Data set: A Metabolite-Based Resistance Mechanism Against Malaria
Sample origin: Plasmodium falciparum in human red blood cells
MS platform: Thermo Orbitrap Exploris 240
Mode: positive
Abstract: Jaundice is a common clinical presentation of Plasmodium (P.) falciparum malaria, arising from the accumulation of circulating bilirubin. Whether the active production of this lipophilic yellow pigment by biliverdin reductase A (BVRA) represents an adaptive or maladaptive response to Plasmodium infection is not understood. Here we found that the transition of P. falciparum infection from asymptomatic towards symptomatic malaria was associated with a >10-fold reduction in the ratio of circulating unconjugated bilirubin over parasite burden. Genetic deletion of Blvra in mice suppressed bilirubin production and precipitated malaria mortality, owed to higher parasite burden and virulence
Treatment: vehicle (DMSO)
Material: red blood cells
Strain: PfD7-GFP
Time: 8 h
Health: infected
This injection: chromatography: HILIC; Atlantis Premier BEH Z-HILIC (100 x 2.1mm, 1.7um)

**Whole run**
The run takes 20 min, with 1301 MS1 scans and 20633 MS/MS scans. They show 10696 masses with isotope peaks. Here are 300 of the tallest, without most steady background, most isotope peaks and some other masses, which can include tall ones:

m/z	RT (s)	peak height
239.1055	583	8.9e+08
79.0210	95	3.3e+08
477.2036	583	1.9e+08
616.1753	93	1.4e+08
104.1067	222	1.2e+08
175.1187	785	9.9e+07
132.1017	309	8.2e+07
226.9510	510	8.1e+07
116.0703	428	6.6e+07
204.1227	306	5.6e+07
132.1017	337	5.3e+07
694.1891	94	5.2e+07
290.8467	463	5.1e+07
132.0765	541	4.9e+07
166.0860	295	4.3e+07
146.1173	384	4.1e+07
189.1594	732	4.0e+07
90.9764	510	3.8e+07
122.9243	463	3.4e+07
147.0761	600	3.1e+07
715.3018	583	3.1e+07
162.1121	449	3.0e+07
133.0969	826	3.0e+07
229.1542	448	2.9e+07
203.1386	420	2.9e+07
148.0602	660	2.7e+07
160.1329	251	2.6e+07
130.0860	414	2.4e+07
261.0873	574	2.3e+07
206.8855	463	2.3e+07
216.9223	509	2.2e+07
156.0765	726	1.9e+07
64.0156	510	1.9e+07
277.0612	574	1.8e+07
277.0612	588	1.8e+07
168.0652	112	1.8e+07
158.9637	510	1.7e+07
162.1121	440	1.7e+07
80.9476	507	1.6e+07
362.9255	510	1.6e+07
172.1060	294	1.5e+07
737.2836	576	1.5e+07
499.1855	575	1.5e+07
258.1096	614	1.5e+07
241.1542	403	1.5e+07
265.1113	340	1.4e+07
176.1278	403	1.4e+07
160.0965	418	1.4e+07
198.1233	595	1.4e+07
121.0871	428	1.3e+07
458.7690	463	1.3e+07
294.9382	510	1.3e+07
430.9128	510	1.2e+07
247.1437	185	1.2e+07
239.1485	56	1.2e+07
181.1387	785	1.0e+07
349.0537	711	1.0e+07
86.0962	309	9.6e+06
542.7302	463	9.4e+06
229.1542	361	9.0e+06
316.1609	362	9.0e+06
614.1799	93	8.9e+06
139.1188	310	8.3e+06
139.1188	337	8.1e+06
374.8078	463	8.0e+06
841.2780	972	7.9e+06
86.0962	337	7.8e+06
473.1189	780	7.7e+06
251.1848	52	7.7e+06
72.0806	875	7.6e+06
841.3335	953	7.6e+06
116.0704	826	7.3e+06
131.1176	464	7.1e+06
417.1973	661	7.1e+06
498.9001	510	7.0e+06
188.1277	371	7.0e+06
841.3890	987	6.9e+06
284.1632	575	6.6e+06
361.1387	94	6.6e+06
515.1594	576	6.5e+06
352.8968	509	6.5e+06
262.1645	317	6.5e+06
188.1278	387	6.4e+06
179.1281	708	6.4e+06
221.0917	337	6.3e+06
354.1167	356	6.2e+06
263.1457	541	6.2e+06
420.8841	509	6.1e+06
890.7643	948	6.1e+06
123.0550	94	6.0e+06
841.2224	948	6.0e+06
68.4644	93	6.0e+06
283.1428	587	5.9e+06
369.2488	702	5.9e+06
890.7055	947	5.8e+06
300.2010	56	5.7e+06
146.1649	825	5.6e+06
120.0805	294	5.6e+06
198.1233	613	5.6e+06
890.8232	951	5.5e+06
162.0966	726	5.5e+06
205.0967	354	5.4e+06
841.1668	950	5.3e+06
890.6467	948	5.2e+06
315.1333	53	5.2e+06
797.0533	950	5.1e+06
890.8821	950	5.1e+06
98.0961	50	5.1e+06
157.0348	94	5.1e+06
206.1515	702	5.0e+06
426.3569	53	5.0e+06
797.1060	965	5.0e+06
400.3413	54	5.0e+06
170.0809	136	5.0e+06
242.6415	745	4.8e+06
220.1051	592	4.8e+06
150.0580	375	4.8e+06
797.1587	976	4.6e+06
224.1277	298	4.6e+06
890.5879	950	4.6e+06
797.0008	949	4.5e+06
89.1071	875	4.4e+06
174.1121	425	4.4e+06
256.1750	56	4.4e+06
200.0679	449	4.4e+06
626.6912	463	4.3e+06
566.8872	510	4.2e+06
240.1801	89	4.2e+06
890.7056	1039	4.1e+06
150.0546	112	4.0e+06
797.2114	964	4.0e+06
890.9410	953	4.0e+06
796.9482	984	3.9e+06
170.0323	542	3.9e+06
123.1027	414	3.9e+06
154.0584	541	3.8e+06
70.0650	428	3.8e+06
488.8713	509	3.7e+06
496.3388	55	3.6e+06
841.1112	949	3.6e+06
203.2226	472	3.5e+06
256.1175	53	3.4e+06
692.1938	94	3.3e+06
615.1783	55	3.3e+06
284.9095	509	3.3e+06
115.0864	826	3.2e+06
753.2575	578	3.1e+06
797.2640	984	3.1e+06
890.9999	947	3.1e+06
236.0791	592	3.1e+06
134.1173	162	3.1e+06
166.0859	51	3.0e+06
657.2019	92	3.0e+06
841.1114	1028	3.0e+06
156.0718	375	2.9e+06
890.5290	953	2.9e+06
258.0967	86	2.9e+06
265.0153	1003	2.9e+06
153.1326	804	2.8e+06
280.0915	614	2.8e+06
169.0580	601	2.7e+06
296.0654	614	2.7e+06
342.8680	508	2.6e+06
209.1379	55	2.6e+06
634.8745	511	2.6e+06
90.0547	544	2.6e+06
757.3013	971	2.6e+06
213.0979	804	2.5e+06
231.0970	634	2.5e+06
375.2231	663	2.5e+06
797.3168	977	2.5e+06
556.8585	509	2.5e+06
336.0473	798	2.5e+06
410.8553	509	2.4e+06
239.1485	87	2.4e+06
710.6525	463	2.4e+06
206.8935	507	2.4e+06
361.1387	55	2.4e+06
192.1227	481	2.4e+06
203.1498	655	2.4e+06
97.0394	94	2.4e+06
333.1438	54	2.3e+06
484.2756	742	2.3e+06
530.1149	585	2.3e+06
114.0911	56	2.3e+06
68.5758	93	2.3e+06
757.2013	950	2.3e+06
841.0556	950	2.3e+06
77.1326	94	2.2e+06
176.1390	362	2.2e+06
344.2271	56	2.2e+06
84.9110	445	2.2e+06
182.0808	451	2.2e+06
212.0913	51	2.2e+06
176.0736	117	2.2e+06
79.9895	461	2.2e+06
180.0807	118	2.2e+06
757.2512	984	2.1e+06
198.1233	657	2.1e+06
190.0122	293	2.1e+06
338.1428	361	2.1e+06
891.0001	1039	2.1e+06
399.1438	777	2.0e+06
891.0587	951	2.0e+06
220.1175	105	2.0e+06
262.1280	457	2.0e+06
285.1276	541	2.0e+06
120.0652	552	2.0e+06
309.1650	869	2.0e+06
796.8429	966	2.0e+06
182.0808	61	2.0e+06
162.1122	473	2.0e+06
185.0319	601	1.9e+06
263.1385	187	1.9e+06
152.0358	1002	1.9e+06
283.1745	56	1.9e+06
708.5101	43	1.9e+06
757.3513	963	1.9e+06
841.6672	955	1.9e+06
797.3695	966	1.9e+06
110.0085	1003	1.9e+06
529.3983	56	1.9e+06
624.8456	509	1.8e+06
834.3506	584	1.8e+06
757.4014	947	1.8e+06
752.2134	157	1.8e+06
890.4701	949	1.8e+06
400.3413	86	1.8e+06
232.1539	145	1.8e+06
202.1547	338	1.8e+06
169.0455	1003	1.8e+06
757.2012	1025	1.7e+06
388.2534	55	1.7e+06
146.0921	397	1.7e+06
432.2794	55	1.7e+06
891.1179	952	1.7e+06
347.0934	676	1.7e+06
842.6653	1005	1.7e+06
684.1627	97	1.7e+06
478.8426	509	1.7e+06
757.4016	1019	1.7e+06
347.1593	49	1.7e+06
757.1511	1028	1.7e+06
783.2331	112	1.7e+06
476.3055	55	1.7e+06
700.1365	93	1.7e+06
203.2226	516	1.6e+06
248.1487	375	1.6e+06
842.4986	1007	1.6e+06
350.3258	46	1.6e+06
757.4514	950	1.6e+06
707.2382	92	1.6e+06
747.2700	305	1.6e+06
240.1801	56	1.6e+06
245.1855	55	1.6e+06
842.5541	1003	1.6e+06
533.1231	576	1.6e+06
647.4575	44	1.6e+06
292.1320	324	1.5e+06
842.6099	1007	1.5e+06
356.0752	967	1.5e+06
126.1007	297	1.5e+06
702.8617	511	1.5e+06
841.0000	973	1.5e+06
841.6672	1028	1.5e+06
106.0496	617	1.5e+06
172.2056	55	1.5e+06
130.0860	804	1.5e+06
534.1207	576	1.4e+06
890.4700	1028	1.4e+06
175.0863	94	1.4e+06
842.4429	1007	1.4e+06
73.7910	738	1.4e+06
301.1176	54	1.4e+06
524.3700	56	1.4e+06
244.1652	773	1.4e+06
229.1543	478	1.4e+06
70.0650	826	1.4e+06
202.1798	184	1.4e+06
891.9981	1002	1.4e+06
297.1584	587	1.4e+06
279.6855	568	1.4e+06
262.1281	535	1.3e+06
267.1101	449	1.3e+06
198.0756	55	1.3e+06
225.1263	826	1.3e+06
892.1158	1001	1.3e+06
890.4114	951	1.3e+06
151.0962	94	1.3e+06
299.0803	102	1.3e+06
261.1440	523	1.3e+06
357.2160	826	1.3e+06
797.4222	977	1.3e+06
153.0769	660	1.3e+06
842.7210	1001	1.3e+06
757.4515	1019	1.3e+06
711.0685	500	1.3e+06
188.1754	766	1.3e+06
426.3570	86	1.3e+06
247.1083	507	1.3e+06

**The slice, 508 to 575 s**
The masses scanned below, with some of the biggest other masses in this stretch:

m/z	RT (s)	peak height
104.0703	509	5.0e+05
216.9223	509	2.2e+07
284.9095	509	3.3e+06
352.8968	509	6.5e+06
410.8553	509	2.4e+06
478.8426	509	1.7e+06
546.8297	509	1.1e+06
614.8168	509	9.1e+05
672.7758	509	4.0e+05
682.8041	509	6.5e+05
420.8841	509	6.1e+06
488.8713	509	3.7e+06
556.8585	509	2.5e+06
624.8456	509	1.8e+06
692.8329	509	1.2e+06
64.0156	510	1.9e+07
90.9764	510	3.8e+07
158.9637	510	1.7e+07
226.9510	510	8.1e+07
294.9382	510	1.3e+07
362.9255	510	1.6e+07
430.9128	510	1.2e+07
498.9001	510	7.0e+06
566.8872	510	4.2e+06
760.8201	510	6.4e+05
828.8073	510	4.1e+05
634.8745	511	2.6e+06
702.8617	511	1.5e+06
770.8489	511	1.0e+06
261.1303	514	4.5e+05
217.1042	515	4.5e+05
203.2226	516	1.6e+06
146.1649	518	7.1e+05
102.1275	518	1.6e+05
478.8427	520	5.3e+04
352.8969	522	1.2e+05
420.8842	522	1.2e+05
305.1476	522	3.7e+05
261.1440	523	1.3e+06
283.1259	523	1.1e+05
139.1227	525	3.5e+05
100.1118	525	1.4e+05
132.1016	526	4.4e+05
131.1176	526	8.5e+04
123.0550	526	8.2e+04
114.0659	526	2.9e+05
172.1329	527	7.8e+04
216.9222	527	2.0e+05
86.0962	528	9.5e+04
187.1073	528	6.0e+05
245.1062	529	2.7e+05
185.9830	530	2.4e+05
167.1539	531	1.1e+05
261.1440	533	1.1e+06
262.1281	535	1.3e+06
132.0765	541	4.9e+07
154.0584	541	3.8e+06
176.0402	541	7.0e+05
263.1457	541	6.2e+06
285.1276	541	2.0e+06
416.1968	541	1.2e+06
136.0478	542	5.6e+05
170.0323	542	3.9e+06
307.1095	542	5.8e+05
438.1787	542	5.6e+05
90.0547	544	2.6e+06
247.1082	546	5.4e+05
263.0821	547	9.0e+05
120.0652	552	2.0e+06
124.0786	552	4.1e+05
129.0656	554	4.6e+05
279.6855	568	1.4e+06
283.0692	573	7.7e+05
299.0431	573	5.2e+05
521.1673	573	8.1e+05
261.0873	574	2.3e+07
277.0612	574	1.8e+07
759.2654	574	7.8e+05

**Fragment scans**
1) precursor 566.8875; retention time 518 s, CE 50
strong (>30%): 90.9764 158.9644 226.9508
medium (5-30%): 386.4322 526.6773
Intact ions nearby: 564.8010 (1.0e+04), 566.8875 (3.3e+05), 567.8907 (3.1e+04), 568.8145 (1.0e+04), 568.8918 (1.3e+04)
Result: Likely salt cluster ion.

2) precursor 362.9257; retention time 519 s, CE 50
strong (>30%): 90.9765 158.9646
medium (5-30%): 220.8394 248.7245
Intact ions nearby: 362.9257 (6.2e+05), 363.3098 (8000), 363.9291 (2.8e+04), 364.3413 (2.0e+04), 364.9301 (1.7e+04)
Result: Likely salt cluster ion.

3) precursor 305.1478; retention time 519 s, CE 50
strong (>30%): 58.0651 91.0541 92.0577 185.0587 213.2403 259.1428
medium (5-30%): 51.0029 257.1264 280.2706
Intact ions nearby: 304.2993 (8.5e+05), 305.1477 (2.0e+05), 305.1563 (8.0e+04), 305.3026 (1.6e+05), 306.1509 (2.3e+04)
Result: Losses from the precursor: CH2O2 to 259.1428. Low-mass fragments fit 91.0541 C7H7+, 58.0651 C3H8N+. Often a marker: 91.0541 (benzyl or tropylium); isomers are possible. The spectrum may be mixed.

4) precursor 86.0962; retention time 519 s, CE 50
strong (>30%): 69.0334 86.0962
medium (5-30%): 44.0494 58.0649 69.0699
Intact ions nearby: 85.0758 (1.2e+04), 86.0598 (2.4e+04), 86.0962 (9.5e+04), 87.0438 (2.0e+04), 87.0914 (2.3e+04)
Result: Losses from the precursor: NH3 to 69.0699, C2H4 to 58.0649, C3H6 to 44.0494. Peaks explained: 69.0699 C5H9+, 58.0649 C3H8N+, 44.0494 C2H6N+. The ion is C5H12N+. May be an in-source fragment.

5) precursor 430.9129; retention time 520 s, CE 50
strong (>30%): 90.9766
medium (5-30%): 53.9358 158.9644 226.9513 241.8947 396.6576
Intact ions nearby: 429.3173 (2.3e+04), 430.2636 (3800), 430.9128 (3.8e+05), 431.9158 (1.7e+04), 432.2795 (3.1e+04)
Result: Likely salt cluster ion.

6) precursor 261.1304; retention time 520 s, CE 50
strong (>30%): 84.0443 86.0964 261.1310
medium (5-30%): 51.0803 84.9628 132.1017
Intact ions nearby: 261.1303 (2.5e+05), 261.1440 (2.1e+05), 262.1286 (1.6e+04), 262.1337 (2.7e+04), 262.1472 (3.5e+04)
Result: Low-mass fragments fit 132.1017 C6H14NO2+, 86.0964 C5H12N+, 84.0443 C4H6NO+. Often a marker: 86.0964 (leucine or isoleucine immonium), 84.0443 (glutamate or glutamine fragment); isomers are possible.

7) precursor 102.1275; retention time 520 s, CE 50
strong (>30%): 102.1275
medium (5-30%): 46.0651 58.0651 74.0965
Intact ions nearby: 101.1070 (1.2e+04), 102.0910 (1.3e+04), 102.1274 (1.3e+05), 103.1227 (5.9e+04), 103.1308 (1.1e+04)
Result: Losses from the precursor: C2H4 to 74.0965, C4H8 to 46.0651. Assigned product ions: 74.0965 C4H12N+, 58.0651 C3H8N+, 46.0651 C2H8N+. Likely Triethylamine, CCN(CC)CC (C6H15N, [M+H]+).
Possible structures for C6H15N [M+H]+ (probability):
- Triethylamine, CCN(CC)CC (71%)
- not listed (29%)

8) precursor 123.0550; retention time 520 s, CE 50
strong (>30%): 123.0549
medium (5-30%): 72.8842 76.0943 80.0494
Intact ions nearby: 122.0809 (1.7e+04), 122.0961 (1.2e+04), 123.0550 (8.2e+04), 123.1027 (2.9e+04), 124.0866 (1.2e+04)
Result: Losses from the precursor: HNCO to 80.0494. Best ion formula, uncertain: C6H7N2O+.

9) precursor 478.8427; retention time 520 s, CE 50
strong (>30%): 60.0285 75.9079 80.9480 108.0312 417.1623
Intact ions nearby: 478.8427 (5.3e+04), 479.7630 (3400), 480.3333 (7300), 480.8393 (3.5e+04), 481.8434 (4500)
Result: Likely inorganic or metal-containing ion. This scan alone may not settle the call.

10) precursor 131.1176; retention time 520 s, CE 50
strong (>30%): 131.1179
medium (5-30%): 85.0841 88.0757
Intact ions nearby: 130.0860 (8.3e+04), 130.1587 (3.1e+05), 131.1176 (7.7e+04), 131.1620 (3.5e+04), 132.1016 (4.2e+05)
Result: Likely formula C6H14N2O ([M+H]+, ion C6H15N2O+). This scan alone may not settle the call.

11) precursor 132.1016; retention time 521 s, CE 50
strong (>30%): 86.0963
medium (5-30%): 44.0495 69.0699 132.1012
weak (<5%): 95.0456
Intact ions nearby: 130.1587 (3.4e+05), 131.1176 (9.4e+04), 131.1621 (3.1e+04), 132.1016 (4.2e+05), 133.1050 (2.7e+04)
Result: Losses from the precursor: CH2O2 to 86.0963. Peaks explained: 86.0963 C5H12N+, 69.0699 C5H9+, 44.0495 C2H6N+. [M+H]+ of C6H13NO2; probably Leucine, CC(C)CC(N)C(=O)O or a near isomer. Likely class: Carboxylic acids and derivatives.

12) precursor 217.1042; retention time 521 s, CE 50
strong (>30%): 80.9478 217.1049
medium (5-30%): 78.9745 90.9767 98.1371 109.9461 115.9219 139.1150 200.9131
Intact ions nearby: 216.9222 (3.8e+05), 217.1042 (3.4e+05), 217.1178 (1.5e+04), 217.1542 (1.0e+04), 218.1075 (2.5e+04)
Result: Likely inorganic or metal-containing ion. This scan alone may not settle the call. The spectrum may be mixed.

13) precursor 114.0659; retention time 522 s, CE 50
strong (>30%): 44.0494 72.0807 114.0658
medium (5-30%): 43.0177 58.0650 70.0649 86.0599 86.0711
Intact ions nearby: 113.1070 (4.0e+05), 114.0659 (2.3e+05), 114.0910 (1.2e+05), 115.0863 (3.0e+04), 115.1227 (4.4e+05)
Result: Fragments: 58.0650 C3H8N+, 44.0494 C2H6N+. Likely Creatinine, CN1CC(=O)NC1=N (C4H7N3O, [M+H]+).
Possible structures for C4H7N3O [M+H]+ (probability):
- Creatinine, CN1CC(=O)NC1=N (87%)
- not listed (13%)

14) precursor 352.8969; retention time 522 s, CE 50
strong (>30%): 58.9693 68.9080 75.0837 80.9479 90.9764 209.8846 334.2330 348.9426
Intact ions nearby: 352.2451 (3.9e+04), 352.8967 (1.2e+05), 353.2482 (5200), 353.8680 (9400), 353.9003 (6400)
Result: Likely inorganic or metal-containing ion.

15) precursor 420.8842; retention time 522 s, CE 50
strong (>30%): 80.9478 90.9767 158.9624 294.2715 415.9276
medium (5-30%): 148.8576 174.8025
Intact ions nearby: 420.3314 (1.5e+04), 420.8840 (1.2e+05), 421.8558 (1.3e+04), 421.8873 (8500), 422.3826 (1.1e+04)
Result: Likely inorganic or metal-containing ion.

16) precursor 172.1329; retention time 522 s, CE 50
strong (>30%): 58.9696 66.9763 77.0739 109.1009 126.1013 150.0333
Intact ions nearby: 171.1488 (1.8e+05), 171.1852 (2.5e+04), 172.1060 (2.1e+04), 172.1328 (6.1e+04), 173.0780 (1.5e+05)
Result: Best ion formula, uncertain: C9H18NO2+. Some main peaks are unassigned, so the spectrum may be mixed.

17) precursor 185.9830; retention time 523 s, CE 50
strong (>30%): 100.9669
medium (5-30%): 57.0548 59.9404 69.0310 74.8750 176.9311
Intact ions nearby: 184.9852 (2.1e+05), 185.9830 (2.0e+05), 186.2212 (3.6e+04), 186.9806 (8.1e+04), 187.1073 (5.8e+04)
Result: Likely inorganic or metal-containing ion.

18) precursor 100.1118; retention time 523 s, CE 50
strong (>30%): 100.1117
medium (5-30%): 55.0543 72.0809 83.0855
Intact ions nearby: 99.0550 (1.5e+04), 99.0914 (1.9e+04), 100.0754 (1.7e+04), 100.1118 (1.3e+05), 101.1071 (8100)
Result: Losses from the precursor: NH3 to 83.0855, C2H4 to 72.0809, C2H7N to 55.0543. Assigned product ions: 83.0855 C6H11+, 72.0809 C4H10N+, 55.0543 C4H7+. Likely formula C6H13N ([M+H]+, ion C6H14N+).
Possible structures for C6H13N [M+H]+ (probability):
- Cyclohexylamine, NC1CCCCC1 (12%)
- 2,2,3,3-tetramethylaziridine, CC1(C)NC1(C)C (4%)
- not listed (84%)

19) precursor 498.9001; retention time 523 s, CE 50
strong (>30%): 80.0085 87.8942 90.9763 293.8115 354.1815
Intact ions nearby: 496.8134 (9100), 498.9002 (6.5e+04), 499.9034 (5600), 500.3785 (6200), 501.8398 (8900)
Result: Likely salt cluster ion.

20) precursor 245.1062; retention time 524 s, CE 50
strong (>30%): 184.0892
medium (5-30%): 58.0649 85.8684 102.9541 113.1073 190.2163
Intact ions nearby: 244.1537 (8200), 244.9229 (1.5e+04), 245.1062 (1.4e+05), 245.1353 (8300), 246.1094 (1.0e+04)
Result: The ion is C9H17N4O2S+. This scan alone may not settle the call.

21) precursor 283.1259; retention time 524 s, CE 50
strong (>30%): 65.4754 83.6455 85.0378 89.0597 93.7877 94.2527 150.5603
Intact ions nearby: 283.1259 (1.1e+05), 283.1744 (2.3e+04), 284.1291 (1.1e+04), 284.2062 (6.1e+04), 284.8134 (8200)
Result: The ion is C11H20N2NaO5+. This ion alone may not settle the call. Some main peaks are unassigned, so the spectrum may be mixed.

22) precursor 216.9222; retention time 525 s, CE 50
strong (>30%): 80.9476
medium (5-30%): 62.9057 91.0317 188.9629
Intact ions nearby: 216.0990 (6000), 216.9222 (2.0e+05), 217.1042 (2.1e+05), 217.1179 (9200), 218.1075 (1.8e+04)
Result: Likely inorganic or metal-containing ion. The spectrum may be mixed.

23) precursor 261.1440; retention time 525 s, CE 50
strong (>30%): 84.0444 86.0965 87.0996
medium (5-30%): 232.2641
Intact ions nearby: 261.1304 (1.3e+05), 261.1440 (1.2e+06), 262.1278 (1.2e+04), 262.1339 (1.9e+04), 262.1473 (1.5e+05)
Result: Peaks explained: 86.0965 C5H12N+, 84.0444 C4H6NO+. Likely formula C11H20N2O5 ([M+H]+, ion C11H21N2O5+).
Possible structures for C11H20N2O5 [M+H]+ (probability):
- gamma-Glu-Ile, CCC(C)C(NC(=O)CCC(N)C(=O)O)C(=O)O (8%)
- Glu-Leu, CC(C)CC(NC(=O)C(N)CCC(=O)O)C(=O)O (4%)
- Isoleucylglutamate, CCC(C)C(N)C(=O)NC(CCC(=O)O)C(=O)O (4%)
- gamma-Glutamylleucine, CC(C)CC(NC(=O)CCC(N)C(=O)O)C(=O)O (4%)
- not listed (80%)

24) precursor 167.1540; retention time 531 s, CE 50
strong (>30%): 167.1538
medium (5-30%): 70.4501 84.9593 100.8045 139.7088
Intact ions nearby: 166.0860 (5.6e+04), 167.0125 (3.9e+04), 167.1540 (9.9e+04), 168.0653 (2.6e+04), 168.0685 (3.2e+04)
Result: The ion is C10H19N2+. This scan alone may not settle the call.

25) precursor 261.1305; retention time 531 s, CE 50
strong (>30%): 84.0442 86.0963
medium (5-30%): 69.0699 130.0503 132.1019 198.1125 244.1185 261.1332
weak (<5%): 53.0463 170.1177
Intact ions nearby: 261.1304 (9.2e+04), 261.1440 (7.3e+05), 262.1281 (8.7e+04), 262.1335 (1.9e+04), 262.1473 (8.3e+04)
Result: Low-mass fragments fit 132.1019 C6H14NO2+, 86.0963 C5H12N+, 84.0442 C4H6NO+, 69.0699 C5H9+. Often a marker: 86.0963 (leucine or isoleucine immonium), 84.0442 (glutamate or glutamine fragment); isomers are possible. The spectrum may be mixed.

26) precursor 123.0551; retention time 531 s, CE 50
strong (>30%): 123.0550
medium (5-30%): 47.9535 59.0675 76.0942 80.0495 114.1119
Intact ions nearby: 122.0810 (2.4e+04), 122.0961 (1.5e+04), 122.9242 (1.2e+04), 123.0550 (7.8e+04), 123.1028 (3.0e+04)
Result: Losses from the precursor: HNCO to 80.0495. Best ion formula, uncertain: C6H7N2O+.

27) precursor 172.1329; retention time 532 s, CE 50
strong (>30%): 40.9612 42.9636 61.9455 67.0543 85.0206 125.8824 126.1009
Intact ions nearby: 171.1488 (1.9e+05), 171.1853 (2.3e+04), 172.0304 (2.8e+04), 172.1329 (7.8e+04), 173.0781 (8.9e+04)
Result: The ion is C9H18NO2+. Some main peaks are unassigned, so the spectrum may be mixed.

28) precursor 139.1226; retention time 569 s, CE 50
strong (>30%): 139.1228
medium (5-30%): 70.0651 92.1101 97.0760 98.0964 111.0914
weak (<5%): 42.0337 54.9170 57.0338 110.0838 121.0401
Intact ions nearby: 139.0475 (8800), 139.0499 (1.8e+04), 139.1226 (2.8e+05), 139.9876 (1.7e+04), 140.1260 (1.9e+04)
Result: Fragments: 111.0914 C6H11N2+, 98.0964 C6H12N+, 97.0760 C5H9N2+, 70.0651 C4H8N+, 42.0337 C2H4N+. The ion is C8H15N2+.

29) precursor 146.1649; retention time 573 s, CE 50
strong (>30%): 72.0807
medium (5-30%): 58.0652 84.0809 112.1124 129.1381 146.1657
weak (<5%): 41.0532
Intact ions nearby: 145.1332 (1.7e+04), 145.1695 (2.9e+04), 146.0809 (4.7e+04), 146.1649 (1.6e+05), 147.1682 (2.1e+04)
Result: Assigned ions: 129.1381 C7H17N2+, 72.0807 C4H10N+, 58.0652 C3H8N+. C7H19N3, seen as [M+H]+. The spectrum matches spermidine, NCCCCNCCCN (MSI level 2).

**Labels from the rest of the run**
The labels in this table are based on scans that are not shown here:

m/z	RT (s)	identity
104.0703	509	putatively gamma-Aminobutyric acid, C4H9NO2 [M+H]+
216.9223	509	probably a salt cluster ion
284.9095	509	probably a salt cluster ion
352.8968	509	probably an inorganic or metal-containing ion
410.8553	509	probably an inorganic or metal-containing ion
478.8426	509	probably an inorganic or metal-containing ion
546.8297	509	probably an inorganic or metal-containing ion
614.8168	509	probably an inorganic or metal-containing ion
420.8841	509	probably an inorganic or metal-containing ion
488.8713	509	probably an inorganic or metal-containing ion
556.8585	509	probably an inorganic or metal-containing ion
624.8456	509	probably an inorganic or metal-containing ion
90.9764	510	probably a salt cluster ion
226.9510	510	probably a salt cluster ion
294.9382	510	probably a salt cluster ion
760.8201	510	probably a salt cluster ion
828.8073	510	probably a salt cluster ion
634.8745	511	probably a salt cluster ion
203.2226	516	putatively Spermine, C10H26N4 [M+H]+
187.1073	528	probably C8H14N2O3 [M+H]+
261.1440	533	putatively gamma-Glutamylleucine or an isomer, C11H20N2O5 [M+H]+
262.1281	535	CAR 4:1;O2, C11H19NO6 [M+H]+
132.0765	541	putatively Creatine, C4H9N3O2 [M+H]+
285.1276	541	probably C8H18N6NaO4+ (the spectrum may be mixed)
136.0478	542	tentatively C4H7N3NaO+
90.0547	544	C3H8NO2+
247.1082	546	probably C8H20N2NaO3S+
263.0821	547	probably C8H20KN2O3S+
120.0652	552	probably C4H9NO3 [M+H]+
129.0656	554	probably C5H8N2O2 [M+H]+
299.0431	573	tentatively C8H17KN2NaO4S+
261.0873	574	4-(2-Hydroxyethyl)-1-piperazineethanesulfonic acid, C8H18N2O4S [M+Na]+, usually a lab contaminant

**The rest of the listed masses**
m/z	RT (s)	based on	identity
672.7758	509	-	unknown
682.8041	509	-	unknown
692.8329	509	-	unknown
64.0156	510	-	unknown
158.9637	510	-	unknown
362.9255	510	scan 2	probably a salt cluster ion
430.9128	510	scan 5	probably a salt cluster ion
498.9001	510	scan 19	probably a salt cluster ion
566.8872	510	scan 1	probably a salt cluster ion
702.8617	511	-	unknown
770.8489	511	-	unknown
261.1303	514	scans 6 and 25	unknown
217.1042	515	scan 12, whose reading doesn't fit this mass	unknown
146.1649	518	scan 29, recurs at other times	putatively spermidine, C7H19N3 [M+H]+ (perhaps background, or a peak's tail)
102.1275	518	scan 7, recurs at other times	likely Triethylamine, C6H15N [M+H]+, usually a lab contaminant (perhaps background, or a peak's tail)
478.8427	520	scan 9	probably an inorganic or metal-containing ion
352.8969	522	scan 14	probably an inorganic or metal-containing ion
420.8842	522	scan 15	probably an inorganic or metal-containing ion
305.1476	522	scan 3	unknown
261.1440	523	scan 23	probably C11H20N2O5 [M+H]+
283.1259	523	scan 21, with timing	probably [M+Na]+ of the molecule that gives 261.1440 (C11H20N2O5)
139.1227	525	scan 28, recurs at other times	C8H15N2+ (perhaps background, or a peak's tail)
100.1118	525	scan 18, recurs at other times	probably C6H13N [M+H]+ (perhaps background, or a peak's tail)
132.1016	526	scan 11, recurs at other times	likely Leucine or an isomer, C6H13NO2 [M+H]+ (perhaps background, or a peak's tail)
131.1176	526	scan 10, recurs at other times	probably C6H14N2O [M+H]+ (perhaps background, or a peak's tail)
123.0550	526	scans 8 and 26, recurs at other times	tentatively C6H7N2O+ (perhaps background, or a peak's tail)
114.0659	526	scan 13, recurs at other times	likely Creatinine, C4H7N3O [M+H]+ (perhaps background, or a peak's tail)
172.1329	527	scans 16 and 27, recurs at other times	tentatively C9H18NO2+ (the spectrum may be mixed) (perhaps background, or a peak's tail)
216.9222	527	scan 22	probably an inorganic or metal-containing ion
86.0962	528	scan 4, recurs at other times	C5H12N+ (perhaps background, or a peak's tail)
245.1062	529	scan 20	probably C9H17N4O2S+
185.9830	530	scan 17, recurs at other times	probably an inorganic or metal-containing ion (perhaps background, or a peak's tail)
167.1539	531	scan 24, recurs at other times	probably C10H19N2+ (perhaps background, or a peak's tail)
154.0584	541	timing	probably [M+Na]+ of the molecule that gives 132.0765 (putatively Creatine)
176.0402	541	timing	probably [M+2Na-H]+ of the molecule that gives 132.0765 (putatively Creatine)
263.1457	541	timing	probably [2M+H]+ of the molecule that gives 132.0765 (putatively Creatine)
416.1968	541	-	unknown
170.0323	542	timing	probably [M+K]+ of the molecule that gives 132.0765 (putatively Creatine)
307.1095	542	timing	probably [M+2Na-H]+ of the molecule that gives 285.1276 (C8H18N6O4)
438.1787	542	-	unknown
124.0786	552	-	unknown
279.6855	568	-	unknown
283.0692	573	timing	probably [M+2Na-H]+ of the molecule that gives 261.0873 (C8H18N2O4S), usually a lab contaminant
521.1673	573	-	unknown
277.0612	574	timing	probably [M+K]+ of the molecule that gives 261.0873 (C8H18N2O4S), usually a lab contaminant
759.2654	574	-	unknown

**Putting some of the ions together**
- At 523 s, 2 masses probably come from one molecule, C11H20N2O5: 261.1440 [M+H]+ and 283.1259 [M+Na]+.
- At 541 s, 5 masses probably come from one molecule, putatively Creatine (C4H9N3O2): 132.0765 [M+H]+, 154.0584 [M+Na]+, 170.0323 [M+K]+, 176.0402 [M+2Na-H]+ and 263.1457 [2M+H]+.
- At 541 s, 2 masses probably come from one molecule, C8H18N6O4: 285.1276 [M+Na]+ and 307.1095 [M+2Na-H]+.
- At 574 s, 3 masses probably come from one molecule, 4-(2-Hydroxyethyl)-1-piperazineethanesulfonic acid (C8H18N2O4S), usually a lab contaminant: 261.0873 [M+Na]+, 277.0612 [M+K]+ and 283.0692 [M+2Na-H]+.